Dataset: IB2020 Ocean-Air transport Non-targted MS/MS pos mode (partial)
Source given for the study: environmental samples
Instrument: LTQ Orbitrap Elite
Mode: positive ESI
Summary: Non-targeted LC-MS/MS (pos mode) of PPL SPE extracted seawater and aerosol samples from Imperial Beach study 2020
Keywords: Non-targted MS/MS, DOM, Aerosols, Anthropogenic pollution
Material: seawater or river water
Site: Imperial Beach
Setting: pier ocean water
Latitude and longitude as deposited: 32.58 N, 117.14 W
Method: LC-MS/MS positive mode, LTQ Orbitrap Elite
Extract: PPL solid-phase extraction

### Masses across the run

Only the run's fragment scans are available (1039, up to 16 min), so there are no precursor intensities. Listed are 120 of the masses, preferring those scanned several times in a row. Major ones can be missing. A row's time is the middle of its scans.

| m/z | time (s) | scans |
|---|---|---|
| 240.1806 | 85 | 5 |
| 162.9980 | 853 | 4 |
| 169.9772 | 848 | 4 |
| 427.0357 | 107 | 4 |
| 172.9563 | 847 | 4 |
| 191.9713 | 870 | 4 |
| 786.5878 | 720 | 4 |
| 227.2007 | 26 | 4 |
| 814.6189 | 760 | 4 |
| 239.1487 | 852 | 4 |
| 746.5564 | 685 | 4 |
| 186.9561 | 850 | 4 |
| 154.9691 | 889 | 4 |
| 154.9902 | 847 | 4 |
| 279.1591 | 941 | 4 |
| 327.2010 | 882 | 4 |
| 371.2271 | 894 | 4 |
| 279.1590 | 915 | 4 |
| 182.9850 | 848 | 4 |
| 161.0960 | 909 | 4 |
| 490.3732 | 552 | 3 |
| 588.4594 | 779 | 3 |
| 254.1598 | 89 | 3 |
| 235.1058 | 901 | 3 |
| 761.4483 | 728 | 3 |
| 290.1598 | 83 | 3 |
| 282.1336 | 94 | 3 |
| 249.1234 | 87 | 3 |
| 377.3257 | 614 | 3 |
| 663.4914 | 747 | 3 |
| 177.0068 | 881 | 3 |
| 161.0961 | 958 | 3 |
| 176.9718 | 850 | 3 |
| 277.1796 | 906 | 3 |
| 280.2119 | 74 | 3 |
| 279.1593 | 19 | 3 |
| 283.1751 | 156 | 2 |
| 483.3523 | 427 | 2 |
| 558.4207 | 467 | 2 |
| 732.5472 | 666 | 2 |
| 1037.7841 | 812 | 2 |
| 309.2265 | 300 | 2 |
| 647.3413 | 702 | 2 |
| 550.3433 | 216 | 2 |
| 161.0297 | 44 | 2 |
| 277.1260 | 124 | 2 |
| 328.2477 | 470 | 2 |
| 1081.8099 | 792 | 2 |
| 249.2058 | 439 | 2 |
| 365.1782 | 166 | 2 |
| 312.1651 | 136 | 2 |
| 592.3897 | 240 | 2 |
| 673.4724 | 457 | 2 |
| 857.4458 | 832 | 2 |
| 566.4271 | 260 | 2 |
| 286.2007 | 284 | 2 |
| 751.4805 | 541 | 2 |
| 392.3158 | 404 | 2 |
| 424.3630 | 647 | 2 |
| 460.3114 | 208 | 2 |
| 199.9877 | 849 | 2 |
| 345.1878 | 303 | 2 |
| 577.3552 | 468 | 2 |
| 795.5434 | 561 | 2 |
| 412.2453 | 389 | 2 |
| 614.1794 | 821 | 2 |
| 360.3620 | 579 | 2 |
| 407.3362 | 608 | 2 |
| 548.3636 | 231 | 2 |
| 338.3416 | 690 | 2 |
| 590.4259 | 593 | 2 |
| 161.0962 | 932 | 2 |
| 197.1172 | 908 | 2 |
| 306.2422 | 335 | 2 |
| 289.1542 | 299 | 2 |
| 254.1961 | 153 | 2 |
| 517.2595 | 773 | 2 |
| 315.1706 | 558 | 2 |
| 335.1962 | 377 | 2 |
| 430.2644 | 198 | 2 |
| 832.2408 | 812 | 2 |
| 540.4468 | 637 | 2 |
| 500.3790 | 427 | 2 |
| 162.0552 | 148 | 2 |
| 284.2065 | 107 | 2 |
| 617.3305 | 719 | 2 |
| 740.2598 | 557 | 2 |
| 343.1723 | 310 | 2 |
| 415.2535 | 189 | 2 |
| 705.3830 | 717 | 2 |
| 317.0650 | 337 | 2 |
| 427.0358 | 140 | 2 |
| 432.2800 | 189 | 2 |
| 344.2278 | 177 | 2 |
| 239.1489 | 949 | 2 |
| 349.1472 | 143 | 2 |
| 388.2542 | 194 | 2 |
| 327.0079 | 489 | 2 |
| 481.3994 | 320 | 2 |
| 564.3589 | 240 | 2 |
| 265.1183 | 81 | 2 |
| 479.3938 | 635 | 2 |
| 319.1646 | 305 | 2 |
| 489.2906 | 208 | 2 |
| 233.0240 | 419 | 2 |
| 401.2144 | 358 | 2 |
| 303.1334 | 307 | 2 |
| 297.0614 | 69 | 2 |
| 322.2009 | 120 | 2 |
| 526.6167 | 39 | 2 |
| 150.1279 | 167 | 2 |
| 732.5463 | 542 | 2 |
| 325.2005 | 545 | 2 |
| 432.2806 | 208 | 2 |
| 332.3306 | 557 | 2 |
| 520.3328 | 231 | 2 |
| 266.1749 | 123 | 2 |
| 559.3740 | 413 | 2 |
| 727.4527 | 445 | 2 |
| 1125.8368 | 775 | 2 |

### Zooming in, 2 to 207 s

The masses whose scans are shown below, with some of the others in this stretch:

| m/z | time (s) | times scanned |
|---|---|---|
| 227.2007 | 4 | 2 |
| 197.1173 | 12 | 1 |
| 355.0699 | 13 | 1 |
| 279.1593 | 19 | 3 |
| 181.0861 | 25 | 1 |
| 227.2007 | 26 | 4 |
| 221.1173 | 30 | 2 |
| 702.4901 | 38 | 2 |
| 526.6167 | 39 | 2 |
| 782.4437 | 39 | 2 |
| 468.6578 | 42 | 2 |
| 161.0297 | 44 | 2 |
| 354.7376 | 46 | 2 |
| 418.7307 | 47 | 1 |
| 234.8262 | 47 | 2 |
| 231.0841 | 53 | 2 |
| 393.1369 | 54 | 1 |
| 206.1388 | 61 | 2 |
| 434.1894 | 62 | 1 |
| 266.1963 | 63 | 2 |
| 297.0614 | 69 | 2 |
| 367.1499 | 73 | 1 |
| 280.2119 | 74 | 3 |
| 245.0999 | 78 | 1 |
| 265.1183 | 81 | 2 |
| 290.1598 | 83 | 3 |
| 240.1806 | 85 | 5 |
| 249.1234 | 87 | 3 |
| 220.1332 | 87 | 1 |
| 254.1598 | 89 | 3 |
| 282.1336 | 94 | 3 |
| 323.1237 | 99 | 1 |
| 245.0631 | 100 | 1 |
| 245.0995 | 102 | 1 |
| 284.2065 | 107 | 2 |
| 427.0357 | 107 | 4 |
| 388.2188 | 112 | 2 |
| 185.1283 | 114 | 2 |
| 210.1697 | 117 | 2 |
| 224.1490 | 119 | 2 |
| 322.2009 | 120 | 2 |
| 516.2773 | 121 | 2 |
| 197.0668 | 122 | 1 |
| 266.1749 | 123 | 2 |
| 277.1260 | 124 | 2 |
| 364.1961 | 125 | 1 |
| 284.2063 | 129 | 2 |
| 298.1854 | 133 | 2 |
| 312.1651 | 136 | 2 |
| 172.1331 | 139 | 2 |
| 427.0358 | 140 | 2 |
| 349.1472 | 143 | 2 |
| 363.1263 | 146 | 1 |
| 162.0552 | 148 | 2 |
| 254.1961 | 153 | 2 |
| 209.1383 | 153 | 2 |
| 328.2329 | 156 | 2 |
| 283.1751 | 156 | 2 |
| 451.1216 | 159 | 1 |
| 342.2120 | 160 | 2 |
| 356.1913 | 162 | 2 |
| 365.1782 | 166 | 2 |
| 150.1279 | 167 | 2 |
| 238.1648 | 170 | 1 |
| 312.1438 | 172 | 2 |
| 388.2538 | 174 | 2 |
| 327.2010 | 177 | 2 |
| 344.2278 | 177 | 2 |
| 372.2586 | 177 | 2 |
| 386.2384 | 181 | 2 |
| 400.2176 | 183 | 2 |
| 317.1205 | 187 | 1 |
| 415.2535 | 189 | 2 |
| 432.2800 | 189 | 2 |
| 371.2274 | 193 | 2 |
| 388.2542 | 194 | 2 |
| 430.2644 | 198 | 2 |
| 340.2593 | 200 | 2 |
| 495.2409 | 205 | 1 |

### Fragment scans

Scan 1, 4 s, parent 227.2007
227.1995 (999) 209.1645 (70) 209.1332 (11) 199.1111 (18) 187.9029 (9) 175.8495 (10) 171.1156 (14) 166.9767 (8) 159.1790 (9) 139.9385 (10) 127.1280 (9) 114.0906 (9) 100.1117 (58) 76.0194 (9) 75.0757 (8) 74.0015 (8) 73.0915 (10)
Unknown.

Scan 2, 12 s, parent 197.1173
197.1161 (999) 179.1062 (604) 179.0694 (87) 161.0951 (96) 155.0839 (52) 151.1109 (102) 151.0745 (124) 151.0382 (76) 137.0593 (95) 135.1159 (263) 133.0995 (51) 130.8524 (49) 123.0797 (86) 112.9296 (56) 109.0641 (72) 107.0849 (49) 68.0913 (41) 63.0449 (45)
[M+H]+ of C11H16O3; best candidate, uncertain: Loliolide, CC1(C)CC(O)CC2(C)OC(=O)C=C12.
Candidates for C11H16O3 [M+H]+, with the chance of each:
59% Loliolide, CC1(C)CC(O)CC2(C)OC(=O)C=C12
41% something else
Peak assignments:
107.0849 C8H11+ loss of C3H6O3
109.0641 C7H9O+ loss of C4H8O2
123.0797 C8H11O+ loss of C3H6O2
135.1159 C10H15+ loss of CH2O3
137.0593 C8H9O2+ loss of C3H8O
151.0745 C9H11O2+ loss of C2H6O
151.1109 C10H15O+ loss of CH2O2
161.0951 C11H13O+ loss of 2 H2O
179.1062 C11H15O2+ loss of H2O
197.1161 C11H17O3+ precursor

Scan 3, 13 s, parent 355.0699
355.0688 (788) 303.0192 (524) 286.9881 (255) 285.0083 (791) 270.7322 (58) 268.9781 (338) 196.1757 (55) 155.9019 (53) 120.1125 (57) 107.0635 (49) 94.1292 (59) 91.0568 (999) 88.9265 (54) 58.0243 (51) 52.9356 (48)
Likely siloxane background ion. This scan alone may not settle the call.

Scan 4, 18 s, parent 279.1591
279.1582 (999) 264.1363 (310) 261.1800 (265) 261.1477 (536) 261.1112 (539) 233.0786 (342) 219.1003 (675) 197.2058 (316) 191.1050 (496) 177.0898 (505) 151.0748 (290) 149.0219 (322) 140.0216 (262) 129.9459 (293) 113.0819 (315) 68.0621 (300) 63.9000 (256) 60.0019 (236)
Composition C16H23O4+; not identified further.

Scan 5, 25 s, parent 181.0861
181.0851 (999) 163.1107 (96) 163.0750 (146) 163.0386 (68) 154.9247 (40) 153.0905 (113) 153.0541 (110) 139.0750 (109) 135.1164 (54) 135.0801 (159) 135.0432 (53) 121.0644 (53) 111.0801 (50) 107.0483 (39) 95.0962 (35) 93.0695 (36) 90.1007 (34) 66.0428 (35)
C10H13O3+; most likely C10H12O3 as [M+H]+. No structure assigned.
Candidates for C10H12O3 [M+H]+, with the chance of each:
11% COc1ccc(CCC(=O)O)cc1
89% something else
Peak assignments:
93.0695 C7H9+ loss of C3H4O3
107.0483 C7H7O+ loss of C3H6O2
111.0801 C7H11O+ loss of C3H2O2
121.0644 C8H9O+ loss of C2H4O2
135.0432 C8H7O2+ loss of C2H6O
135.0801 C9H11O+ loss of CH2O2
139.0750 C8H11O2+ loss of C2H2O
153.0541 C8H9O3+ loss of C2H4
153.0905 C9H13O2+ loss of CO
163.0750 C10H11O2+ loss of H2O
181.0851 C10H13O3+ precursor

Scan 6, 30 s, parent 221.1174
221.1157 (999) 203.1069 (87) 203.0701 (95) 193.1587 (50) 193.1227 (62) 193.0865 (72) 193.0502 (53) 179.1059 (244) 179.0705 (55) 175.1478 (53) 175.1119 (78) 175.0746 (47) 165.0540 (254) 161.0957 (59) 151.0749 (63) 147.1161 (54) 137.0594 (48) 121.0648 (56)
C13H17O3+; most likely C13H16O3 as [M+H]+. No structure assigned.
Peak assignments:
121.0648 C8H9O+
137.0594 C8H9O2+ loss of C5H8O
147.1161 C11H15+ loss of C2H2O3
151.0749 C9H11O2+ loss of C4H6O
161.0957 C11H13O+ loss of C2H4O2
165.0540 C9H9O3+ loss of C4H8
175.0746 C11H11O2+ loss of C2H6O
175.1119 C12H15O+ loss of CH2O2
179.0705 C10H11O3+ loss of C3H6
179.1059 C11H15O2+ loss of C2H2O
221.1157 C13H17O3+ precursor

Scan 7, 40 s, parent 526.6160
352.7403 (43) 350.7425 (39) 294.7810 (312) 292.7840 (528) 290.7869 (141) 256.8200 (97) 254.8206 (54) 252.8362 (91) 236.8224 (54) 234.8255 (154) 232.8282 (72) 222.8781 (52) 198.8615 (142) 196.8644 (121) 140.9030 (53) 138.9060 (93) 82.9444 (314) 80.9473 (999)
Likely inorganic or metal-containing ion.

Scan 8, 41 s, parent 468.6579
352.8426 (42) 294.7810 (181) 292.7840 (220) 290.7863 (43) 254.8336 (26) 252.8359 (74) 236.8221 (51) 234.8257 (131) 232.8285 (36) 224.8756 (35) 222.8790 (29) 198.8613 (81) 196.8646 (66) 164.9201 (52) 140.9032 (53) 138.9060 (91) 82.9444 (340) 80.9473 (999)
Likely inorganic or metal-containing ion.

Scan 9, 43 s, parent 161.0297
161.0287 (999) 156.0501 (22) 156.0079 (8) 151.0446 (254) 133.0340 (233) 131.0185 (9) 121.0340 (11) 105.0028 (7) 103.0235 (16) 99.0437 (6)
Reads as magnesium adduct ion (MgC4H9O5+). This scan alone may not settle the call.

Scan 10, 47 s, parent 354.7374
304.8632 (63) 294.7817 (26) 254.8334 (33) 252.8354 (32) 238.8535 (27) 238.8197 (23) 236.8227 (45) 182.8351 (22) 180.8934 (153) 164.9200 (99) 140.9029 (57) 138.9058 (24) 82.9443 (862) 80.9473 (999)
Likely inorganic or metal-containing ion.

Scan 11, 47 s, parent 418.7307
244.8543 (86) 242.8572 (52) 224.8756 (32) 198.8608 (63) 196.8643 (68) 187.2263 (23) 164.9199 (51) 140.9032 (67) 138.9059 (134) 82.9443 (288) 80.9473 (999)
Likely inorganic or metal-containing ion.

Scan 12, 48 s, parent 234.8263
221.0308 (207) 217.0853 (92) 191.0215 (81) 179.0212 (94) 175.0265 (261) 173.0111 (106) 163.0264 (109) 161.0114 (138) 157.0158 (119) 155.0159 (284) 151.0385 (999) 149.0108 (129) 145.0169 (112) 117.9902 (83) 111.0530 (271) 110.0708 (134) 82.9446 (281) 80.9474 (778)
Likely inorganic or metal-containing ion. This scan alone may not settle the call.

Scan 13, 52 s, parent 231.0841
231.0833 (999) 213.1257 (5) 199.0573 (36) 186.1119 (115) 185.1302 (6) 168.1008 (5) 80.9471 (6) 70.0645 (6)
Best ion formula, uncertain: C8H16NaO6+.

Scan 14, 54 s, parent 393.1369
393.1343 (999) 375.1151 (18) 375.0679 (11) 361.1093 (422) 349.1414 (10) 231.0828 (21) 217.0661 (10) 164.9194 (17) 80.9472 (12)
Composition C14H26NaO11+; not identified further. Likely class: Organooxygen compounds. This scan alone may not settle the call.
Peak assignments:
231.0828 C8H16NaO6+
361.1093 C13H22NaO10+ loss of CH4O
393.1343 C14H26NaO11+ precursor

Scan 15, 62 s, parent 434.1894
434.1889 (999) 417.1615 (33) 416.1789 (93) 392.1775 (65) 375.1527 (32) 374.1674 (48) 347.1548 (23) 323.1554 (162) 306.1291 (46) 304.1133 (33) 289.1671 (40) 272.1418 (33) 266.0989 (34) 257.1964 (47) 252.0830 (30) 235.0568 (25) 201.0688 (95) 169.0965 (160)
Precursor loses NH3 to 417.1615, C2H2O to 392.1775, C2H4O2 to 374.1674. Tentative formulas, best first: C25H28N3O2S+ 0.59; C19H29N3NaO7+ 0.25. The first would be C25H27N3O2S as [M+H]+. Under C25H28N3O2S+: assigned ions: 417.1615 C25H25N2O2S+, 416.1789 C25H26N3OS+, 392.1775 C23H26N3OS+, 374.1674 C23H24N3S+, 323.1554 C20H23N2S+, 306.1291 C20H20NS+, 304.1133 C20H18NS+, 266.0989 C17H16NS+, 252.0830 C16H14NS+, 235.0568 C16H11S+, 169.0965 C8H13N2O2+.

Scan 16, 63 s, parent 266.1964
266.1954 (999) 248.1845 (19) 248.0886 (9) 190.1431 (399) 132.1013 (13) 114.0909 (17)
C12H28NO5+; most likely C12H27NO5 as [M+H]+. No structure assigned.
Candidates for C12H27NO5 [M+H]+, with the chance of each:
15% CC(O)COCCN(CCO)CCOCC(C)O (in silico)
5% OCCCOCCN(CCO)CCOCCCO (in silico)
80% something else
Peak assignments:
114.0909 C6H12NO+
190.1431 C9H20NO3+ loss of C3H8O2
248.1845 C12H26NO4+ loss of H2O
266.1954 C12H28NO5+ precursor

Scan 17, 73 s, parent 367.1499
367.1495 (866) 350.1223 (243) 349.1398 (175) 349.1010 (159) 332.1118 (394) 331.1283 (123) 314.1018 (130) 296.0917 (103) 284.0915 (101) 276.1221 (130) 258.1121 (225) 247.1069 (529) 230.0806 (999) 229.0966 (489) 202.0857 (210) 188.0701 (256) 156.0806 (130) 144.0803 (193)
[M+H]+ of C17H22N2O7; best candidate, uncertain: Tryptophan 2-C-mannoside, NC(Cc1c(C2OC(CO)C(O)C(O)C2O)[nH]c2ccccc12)C(=O)O.
Candidates for C17H22N2O7 [M+H]+, with the chance of each:
60% Tryptophan 2-C-mannoside, NC(Cc1c(C2OC(CO)C(O)C(O)C2O)[nH]c2ccccc12)C(=O)O
10% O=C(O)C1Cc2c([nH]c3ccccc23)C(C(O)C(O)C(O)C(O)CO)N1
6% 1-beta-D-Glucopyranosyl-L-tryptophan, NC(Cc1cn(C2OC(CO)C(O)C(O)C2O)c2ccccc12)C(=O)O
24% something else
Peak assignments:
144.0803 C10H10N+
156.0806 C11H10N+
188.0701 C11H10NO2+
202.0857 C12H12NO2+
229.0966 C13H13N2O2+
230.0806 C13H12NO3+
247.1069 C13H15N2O3+
258.1121 C15H16NO3+
276.1221 C15H18NO4+ loss of C2H5NO3
284.0915 C16H14NO4+
314.1018 C17H16NO5+ loss of 2 H2O + NH3
331.1283 C17H19N2O5+ loss of 2 H2O
332.1118 C17H18NO6+ loss of H2O + NH3
350.1223 C17H20NO7+ loss of NH3
367.1495 C17H23N2O7+ precursor

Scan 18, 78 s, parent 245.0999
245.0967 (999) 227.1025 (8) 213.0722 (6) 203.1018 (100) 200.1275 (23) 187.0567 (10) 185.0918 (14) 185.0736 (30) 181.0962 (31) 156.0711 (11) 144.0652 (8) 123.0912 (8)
Low-mass fragments fit 123.0912 C7H11N2+.

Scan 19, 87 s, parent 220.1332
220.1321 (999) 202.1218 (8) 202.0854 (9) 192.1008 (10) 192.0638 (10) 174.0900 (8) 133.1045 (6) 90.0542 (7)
C13H18NO2+; most likely C13H17NO2 as [M+H]+. No structure assigned.
Peak assignments:
90.0542 C3H8NO2+
174.0900 C11H12NO+ loss of C2H6O
192.1008 C11H14NO2+ loss of C2H4
202.1218 C13H16NO+ loss of H2O
220.1321 C13H18NO2+ precursor

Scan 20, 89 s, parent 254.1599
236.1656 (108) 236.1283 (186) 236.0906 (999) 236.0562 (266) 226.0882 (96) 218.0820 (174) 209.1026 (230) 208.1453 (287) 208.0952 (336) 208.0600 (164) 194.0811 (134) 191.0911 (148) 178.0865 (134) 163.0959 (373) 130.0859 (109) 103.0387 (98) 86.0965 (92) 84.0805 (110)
Composition C10H24NO6+; not identified further. This scan alone may not settle the call.

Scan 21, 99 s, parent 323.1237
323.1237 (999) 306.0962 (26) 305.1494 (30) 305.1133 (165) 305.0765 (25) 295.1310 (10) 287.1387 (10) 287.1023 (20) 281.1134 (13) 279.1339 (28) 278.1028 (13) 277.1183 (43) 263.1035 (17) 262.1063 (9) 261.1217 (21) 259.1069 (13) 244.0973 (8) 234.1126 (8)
Composition C15H19N2O6+; not identified further.

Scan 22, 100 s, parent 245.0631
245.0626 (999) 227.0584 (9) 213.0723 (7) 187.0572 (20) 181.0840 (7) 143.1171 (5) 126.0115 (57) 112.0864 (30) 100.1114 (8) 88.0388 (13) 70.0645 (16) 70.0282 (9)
Low-mass fragments fit 88.0388 C3H6NO2+, 70.0645 C4H8N+, 70.0282 C3H4NO+.

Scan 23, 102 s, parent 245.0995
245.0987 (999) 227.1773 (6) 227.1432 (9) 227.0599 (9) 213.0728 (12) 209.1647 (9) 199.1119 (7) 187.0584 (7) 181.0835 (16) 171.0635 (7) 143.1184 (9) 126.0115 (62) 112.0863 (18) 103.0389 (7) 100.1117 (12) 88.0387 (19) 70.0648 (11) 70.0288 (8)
Precursor loses CH4O to 213.0728, CH2O2 + H2O to 181.0835. Low-mass fragments fit 112.0863 C5H10N3+, 103.0389 C4H7O3+, 88.0387 C3H6NO2+, 70.0648 C4H8N+, 70.0288 C3H4NO+.

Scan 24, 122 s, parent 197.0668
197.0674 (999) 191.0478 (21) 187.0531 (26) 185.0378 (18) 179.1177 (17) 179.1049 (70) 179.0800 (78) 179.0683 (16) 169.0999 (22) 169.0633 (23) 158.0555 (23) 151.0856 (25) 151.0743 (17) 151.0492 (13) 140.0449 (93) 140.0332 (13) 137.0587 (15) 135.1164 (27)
C7H9N4O3+; most likely C7H8N4O3 as [M+H]+. No structure assigned.

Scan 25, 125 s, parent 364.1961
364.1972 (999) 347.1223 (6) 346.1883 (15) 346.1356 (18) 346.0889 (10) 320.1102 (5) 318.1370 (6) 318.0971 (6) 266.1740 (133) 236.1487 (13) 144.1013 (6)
Tentative formulas, best first: C16H30NO8+ 0.86. The first would be C16H29NO8 as [M+H]+. Under C16H30NO8+: assigned ions: 266.1740 C15H24NO3+, 236.1487 C10H22NO5+, 144.1013 C7H14NO2+.

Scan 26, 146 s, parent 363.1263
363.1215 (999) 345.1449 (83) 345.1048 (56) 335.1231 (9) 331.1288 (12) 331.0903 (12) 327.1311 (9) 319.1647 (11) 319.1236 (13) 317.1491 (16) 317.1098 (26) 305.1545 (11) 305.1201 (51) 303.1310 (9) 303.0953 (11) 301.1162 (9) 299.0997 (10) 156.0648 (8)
Likely metal adduct ion.

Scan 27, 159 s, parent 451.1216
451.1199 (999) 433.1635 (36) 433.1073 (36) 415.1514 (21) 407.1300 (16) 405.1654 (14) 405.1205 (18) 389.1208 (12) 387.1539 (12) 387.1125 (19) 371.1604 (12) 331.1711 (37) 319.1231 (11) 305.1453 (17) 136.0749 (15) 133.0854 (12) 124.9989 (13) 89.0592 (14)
Precursor loses CO2 to 407.1300. Low-mass fragments fit 136.0749 C8H10NO+, 133.0854 C6H13O3+, 89.0592 C4H9O2+.

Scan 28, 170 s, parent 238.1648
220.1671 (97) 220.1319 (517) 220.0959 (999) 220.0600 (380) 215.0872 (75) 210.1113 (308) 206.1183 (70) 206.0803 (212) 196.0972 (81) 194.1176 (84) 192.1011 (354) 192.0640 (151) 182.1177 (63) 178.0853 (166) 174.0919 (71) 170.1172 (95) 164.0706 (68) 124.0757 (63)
Unassigned.

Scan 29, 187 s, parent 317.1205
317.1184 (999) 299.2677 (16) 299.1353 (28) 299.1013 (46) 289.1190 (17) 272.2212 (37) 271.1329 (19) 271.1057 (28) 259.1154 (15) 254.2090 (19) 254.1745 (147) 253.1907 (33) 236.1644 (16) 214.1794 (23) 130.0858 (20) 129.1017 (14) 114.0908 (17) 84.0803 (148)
Low-mass fragments fit 130.0858 C6H12NO2+, 129.1017 C6H13N2O+, 114.0908 C6H12NO+, 84.0803 C5H10N+.

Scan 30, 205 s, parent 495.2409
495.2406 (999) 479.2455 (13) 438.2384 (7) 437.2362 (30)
Best ion formula, uncertain: C20H40NaO12+.
Peak assignments:
437.2362 C20H37O10+
495.2406 C20H40NaO12+ precursor

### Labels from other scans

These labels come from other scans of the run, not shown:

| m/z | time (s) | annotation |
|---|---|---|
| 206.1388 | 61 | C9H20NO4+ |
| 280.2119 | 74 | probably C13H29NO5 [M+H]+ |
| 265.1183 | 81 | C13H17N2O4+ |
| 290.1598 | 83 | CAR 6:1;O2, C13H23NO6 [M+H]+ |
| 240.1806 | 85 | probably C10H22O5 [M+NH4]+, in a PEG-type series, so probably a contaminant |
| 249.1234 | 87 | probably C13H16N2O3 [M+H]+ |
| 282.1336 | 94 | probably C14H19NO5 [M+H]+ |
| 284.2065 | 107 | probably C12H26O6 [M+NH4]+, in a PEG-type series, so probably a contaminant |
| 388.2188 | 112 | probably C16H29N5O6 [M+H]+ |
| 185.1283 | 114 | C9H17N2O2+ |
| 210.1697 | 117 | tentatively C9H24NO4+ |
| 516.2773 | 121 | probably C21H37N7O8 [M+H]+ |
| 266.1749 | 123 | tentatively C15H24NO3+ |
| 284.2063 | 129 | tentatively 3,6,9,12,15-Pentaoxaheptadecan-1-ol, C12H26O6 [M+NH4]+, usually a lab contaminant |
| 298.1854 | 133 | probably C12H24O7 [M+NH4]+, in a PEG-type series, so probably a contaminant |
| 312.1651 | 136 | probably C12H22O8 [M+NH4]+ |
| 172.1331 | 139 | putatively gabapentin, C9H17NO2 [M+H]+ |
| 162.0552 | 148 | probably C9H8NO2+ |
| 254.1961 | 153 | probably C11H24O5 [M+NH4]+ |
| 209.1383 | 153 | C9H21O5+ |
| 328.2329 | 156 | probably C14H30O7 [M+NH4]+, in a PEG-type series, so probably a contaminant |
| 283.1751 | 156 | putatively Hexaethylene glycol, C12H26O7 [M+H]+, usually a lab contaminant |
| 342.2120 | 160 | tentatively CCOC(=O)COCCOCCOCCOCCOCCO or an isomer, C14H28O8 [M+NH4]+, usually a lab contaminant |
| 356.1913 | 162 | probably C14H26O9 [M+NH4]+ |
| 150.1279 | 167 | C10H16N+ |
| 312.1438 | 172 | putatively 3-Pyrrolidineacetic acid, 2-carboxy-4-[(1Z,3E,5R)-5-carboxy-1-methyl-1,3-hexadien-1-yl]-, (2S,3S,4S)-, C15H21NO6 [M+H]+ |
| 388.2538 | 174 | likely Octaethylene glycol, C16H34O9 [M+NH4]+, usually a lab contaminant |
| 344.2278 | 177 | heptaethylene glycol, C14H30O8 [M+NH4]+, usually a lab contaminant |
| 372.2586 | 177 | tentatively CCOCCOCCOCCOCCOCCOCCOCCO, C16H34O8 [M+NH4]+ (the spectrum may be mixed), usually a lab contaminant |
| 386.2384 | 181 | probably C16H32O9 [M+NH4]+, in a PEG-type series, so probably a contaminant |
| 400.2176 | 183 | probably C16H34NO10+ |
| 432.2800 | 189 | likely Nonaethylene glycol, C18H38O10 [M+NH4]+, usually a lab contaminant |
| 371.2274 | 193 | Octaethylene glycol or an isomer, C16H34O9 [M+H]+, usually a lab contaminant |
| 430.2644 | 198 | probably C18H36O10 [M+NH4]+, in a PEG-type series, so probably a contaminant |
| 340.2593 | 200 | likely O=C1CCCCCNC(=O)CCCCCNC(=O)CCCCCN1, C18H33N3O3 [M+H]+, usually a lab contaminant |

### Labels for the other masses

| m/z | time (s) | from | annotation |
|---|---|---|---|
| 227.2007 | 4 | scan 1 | no label |
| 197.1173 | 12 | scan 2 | tentatively Loliolide, C11H16O3 [M+H]+ |
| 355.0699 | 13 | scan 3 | probably a siloxane background ion |
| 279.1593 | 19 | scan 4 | probably C16H23O4+ |
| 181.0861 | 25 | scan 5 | probably C10H12O3 [M+H]+ |
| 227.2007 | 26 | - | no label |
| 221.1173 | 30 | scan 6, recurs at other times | probably C13H16O3 [M+H]+ (perhaps background, or a peak's tail) |
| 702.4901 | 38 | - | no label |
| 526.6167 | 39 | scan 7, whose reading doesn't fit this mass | no label |
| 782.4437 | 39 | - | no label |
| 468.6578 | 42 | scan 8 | probably an inorganic or metal-containing ion |
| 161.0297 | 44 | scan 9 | probably a magnesium adduct ion |
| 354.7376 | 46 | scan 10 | probably an inorganic or metal-containing ion |
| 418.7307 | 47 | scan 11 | probably an inorganic or metal-containing ion |
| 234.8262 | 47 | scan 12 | probably an inorganic or metal-containing ion |
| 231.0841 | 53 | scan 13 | tentatively C8H16NaO6+ |
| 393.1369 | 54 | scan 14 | probably C14H26NaO11+ |
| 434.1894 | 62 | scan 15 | no label |
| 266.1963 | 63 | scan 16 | probably C12H27NO5 [M+H]+ |
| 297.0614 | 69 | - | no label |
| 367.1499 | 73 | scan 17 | tentatively Tryptophan 2-C-mannoside, C17H22N2O7 [M+H]+ |
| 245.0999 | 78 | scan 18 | no label |
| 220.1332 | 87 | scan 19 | probably C13H17NO2 [M+H]+ |
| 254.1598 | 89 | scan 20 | probably C10H24NO6+ |
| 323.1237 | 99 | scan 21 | probably C15H19N2O6+ |
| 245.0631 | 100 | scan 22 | no label |
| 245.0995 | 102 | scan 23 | no label |
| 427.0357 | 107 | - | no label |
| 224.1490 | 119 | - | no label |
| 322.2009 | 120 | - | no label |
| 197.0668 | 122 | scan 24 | probably C7H8N4O3 [M+H]+ |
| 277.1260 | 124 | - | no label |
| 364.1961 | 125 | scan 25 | no label |
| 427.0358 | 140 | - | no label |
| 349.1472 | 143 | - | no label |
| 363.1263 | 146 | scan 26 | probably a metal adduct ion |
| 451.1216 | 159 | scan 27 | no label |
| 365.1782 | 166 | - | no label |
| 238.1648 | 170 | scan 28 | no label |
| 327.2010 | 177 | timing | probably [M+H]+ of the molecule that gives 344.2278 (heptaethylene glycol), usually a lab contaminant |
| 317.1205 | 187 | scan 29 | no label |
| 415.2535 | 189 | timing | probably [M+H]+ of the molecule that gives 432.2800 (likely Nonaethylene glycol), usually a lab contaminant |
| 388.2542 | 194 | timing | probably [M+NH4]+ of the molecule that gives 371.2274 (Octaethylene glycol or an isomer), usually a lab contaminant |
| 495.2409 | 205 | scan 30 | tentatively C20H40NaO12+ |

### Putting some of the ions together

- At 177 s, 2 masses probably come from one molecule, heptaethylene glycol (C14H30O8), usually a lab contaminant: 344.2278 [M+NH4]+ and 327.2010 [M+H]+.
- At 189 s, 2 masses probably come from one molecule, likely Nonaethylene glycol (C18H38O10), usually a lab contaminant: 432.2800 [M+NH4]+ and 415.2535 [M+H]+.
- At 193 s, 2 masses probably come from one molecule, Octaethylene glycol or an isomer (C16H34O9), usually a lab contaminant: 371.2274 [M+H]+ and 388.2542 [M+NH4]+.